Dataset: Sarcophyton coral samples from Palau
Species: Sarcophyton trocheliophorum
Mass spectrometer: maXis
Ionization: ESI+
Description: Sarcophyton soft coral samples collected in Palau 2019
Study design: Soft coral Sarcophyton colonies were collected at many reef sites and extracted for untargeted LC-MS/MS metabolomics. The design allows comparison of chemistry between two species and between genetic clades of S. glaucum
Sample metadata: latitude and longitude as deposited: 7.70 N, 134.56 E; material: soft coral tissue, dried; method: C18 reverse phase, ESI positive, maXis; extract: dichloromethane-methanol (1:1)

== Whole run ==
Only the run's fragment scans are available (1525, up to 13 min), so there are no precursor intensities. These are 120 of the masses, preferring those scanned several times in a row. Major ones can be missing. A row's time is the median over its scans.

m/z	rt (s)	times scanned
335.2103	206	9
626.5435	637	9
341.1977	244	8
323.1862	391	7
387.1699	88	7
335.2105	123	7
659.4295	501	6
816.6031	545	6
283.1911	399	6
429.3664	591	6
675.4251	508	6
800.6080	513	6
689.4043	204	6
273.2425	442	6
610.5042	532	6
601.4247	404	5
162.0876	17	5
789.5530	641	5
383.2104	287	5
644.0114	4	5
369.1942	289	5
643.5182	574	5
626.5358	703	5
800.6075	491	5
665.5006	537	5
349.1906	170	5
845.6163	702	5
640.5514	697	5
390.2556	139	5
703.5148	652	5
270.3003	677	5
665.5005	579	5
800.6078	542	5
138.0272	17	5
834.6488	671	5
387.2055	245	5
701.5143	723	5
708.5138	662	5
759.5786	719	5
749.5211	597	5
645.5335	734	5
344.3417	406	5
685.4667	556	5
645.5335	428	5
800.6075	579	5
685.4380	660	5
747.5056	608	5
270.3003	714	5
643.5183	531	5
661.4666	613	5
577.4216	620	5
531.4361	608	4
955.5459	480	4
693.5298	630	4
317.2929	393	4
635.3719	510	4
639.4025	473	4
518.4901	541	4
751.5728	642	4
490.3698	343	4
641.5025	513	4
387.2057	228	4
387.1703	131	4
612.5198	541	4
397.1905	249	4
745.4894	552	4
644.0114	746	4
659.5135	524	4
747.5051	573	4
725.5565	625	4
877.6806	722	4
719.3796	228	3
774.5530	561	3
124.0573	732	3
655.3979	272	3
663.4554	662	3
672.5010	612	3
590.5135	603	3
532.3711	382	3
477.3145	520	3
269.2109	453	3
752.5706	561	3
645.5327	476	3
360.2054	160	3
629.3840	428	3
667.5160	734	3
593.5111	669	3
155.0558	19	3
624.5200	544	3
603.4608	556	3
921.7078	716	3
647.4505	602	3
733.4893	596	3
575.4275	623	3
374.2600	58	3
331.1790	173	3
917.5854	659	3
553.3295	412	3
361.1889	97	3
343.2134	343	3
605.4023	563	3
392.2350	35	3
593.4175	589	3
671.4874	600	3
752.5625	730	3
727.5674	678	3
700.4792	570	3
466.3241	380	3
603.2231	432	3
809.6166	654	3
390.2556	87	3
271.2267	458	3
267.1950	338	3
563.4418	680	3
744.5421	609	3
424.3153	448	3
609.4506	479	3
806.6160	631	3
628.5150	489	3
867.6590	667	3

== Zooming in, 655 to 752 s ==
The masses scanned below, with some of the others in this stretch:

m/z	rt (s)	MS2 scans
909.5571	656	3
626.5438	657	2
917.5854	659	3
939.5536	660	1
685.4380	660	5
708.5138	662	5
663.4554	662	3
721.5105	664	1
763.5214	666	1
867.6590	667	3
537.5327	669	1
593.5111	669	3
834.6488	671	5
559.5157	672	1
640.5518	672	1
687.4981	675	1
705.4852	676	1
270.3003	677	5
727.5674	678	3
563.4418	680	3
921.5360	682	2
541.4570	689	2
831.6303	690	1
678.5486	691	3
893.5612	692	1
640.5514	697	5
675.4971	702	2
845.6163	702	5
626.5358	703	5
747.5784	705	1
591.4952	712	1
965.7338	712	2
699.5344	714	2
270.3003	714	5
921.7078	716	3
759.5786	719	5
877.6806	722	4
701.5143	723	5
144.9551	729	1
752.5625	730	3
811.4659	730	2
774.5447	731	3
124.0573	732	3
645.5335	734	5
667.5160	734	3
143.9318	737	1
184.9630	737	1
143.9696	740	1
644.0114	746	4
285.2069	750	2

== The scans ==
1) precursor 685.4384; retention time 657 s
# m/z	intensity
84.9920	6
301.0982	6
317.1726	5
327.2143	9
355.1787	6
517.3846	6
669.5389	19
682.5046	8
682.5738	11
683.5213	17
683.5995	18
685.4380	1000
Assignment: Tentative composition C42H63NaO4P+. Another ion of the same compound would help confirm this.

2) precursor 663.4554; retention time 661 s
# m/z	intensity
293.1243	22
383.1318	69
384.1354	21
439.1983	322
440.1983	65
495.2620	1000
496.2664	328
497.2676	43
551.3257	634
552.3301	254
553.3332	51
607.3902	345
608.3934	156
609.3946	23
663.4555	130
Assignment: Composition C42H64O4P+; not identified further. This scan alone may not settle the call.

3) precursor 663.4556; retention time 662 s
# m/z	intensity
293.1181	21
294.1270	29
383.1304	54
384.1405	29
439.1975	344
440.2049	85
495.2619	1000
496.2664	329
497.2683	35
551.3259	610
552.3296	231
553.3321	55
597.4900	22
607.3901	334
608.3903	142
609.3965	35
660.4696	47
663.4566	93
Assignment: Composition C42H64O4P+; not identified further. This scan alone may not settle the call.

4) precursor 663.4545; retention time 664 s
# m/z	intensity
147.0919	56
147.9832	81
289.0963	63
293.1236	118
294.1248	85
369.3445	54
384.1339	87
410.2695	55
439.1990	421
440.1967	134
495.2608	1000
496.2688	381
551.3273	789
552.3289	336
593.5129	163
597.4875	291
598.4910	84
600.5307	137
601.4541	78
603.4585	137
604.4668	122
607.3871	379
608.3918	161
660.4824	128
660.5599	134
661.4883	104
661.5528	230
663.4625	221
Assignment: Composition C42H64O4P+; not identified further. Much of the strong signal is not assigned to this ion.

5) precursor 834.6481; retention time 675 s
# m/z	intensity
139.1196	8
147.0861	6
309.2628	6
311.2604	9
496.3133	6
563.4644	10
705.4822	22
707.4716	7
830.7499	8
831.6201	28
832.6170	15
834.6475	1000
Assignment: Tentative composition C47H89NNaO9+. Another ion of the same compound would help confirm this.

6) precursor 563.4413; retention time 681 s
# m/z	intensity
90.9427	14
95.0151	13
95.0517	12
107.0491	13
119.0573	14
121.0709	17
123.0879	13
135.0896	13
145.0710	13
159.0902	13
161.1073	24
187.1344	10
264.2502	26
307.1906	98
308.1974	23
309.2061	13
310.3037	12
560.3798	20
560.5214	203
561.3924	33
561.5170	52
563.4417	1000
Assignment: Fragments with one fitting formula: 161.1073 C10H13N2+, 107.0491 C7H7O+.

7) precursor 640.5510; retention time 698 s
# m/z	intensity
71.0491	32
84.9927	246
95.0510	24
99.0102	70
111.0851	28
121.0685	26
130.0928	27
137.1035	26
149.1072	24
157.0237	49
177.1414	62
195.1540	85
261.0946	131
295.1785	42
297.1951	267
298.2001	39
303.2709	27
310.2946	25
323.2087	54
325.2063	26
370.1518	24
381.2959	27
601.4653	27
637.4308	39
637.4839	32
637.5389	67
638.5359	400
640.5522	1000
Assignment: Fragments with one fitting formula: 149.1072 C9H13N2+, 71.0491 C4H7O+.

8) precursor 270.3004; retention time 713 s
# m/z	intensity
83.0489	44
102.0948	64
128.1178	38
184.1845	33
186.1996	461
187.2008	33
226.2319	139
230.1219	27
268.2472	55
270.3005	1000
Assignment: Unknown.

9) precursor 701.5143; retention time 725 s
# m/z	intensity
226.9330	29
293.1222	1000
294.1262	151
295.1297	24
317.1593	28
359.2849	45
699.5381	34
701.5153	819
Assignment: Tentative formulas, best first: C39H74O8P+ 0.31; C38H73N2O7S+ 0.13.

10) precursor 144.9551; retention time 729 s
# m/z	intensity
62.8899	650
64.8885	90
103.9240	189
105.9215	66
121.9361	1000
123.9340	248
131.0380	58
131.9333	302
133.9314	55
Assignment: Reads as inorganic or metal-containing ion. Confidence 0.80.

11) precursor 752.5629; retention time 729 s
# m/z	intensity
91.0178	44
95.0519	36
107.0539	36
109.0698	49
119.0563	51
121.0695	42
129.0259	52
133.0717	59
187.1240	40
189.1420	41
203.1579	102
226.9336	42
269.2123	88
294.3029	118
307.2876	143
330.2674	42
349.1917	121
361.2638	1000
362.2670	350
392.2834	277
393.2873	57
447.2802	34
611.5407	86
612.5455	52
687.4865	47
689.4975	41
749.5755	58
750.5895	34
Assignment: Tentative composition C43H79NO7P+. This scan alone may not settle the call.

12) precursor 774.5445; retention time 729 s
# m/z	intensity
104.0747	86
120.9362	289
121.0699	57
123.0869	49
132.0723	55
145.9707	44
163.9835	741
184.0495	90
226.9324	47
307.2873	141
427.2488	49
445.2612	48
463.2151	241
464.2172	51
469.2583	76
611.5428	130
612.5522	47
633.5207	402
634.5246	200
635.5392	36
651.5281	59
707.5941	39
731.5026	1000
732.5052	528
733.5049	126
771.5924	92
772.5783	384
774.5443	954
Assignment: Tentative composition C43H78NNaO7P+. Another ion of the same compound would help confirm this.

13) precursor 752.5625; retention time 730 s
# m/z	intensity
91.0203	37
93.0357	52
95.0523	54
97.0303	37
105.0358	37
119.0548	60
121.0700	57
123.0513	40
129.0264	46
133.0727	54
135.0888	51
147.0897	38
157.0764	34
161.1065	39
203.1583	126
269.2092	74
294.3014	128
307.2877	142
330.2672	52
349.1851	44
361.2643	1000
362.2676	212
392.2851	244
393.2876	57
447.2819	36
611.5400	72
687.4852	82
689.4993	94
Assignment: Tentatively the lipid PE O-38:5 (C43H78NO7P, [M+H]+). This scan alone may not settle the call. Confidence 0.64.
Annotated peaks: 611.5400: C41H71O3+

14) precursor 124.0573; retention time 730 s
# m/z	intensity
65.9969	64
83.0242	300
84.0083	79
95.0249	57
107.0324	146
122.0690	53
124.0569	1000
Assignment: No annotation.

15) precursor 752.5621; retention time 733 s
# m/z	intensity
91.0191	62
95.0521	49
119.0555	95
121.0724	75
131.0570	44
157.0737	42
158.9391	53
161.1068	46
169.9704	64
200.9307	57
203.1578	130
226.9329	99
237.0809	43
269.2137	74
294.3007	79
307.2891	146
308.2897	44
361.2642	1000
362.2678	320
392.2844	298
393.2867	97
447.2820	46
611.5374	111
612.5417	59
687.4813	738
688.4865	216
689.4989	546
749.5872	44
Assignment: Tentative composition C43H79NO7P+. This scan alone may not settle the call.

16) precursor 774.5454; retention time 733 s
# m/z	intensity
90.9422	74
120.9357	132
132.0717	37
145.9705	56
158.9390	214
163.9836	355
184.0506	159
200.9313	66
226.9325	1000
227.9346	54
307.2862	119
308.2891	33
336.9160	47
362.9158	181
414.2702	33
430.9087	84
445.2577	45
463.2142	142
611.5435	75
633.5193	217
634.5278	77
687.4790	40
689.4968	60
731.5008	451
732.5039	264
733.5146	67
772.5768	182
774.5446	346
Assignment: Comes out with scan 13, and the two masses fit one molecule, C43H78NO7P, as [M+H]+ there and [M+Na]+ here. The ion is then C43H78NNaO7P+.

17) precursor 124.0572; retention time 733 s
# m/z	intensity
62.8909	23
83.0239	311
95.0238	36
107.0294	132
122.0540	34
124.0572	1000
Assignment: Neutral losses: NH3 to 107.0294.

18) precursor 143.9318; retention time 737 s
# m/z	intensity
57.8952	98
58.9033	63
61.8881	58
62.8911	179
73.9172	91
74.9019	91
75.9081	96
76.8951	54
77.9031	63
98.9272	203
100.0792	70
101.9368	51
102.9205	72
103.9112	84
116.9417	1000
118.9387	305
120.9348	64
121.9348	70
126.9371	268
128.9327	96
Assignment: Reads as inorganic or metal-containing ion. Confidence 0.80.

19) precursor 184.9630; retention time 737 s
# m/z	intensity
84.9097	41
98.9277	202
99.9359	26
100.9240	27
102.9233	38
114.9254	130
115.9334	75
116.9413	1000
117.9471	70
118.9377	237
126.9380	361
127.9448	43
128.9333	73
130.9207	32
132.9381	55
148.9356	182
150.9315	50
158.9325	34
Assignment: Reads as inorganic or metal-containing ion. Confidence 0.80.

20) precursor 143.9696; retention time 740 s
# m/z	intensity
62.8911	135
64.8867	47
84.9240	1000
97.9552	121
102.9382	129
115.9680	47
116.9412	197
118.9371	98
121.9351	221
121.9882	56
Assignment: Reads as inorganic or metal-containing ion. Confidence 0.80.

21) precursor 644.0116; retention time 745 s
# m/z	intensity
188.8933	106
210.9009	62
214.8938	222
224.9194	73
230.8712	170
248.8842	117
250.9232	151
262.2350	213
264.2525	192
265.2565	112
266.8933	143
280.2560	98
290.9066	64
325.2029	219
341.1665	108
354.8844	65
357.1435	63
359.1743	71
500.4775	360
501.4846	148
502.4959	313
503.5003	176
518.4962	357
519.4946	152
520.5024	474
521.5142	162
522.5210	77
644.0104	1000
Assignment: Reads as inorganic or metal-containing ion. This scan alone may not settle the call. Confidence 0.78.

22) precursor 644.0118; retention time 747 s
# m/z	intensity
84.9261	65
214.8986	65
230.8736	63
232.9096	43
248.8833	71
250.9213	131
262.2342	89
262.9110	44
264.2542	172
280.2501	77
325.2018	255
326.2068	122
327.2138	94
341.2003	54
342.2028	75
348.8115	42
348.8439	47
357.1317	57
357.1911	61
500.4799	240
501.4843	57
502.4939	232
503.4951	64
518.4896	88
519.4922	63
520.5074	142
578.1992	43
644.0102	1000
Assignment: Reads as inorganic or metal-containing ion. This scan alone may not settle the call. Confidence 0.76.

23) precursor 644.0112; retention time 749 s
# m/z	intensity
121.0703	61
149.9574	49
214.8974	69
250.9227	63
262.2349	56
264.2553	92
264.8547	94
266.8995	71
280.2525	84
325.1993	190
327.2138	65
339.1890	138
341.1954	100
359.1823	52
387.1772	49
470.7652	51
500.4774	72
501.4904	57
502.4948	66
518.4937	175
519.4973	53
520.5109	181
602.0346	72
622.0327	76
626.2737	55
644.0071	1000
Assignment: Reads as inorganic or metal-containing ion. This scan alone may not settle the call. Confidence 0.78.

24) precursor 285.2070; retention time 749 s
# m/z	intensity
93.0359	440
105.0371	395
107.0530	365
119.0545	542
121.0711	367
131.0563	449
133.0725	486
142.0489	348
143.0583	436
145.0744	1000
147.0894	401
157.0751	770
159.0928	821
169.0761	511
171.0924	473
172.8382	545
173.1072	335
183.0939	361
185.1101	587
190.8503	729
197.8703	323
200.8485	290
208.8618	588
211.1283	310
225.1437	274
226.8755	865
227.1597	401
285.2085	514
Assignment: Fragments with one fitting formula: 173.1072 C11H13N2+.

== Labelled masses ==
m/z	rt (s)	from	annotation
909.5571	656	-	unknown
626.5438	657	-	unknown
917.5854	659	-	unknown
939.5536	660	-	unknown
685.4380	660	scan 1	tentatively C42H63NaO4P+
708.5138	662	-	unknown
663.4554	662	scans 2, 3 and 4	probably C42H64O4P+
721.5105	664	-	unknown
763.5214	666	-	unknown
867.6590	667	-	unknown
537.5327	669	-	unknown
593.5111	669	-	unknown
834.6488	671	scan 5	tentatively C47H89NNaO9+
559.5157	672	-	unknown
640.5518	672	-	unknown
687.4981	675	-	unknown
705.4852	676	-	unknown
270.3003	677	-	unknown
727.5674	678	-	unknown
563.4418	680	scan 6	unknown
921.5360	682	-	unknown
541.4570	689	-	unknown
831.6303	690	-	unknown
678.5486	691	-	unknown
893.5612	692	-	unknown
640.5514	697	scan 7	unknown
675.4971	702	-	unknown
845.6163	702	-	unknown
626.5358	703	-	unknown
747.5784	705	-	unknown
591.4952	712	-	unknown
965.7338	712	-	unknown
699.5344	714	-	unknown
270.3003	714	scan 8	unknown
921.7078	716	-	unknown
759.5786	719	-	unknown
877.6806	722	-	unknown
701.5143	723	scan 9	unknown
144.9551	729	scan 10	probably an inorganic or metal-containing ion
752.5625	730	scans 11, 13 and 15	tentatively PE O-38:5, C43H78NO7P [M+H]+
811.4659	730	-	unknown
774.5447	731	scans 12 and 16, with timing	probably [M+Na]+ of the molecule that gives 752.5625 (tentatively PE O-38:5)
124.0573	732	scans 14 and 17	unknown
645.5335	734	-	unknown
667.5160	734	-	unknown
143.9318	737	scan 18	probably an inorganic or metal-containing ion
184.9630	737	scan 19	probably an inorganic or metal-containing ion
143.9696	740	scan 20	probably an inorganic or metal-containing ion
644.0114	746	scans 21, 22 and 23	probably an inorganic or metal-containing ion
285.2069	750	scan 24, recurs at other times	unknown (perhaps background, or a peak's tail)

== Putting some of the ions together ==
- At 730 s, 2 masses probably come from one molecule, tentatively PE O-38:5 (C43H78NO7P): 752.5625 [M+H]+ and 774.5447 [M+Na]+.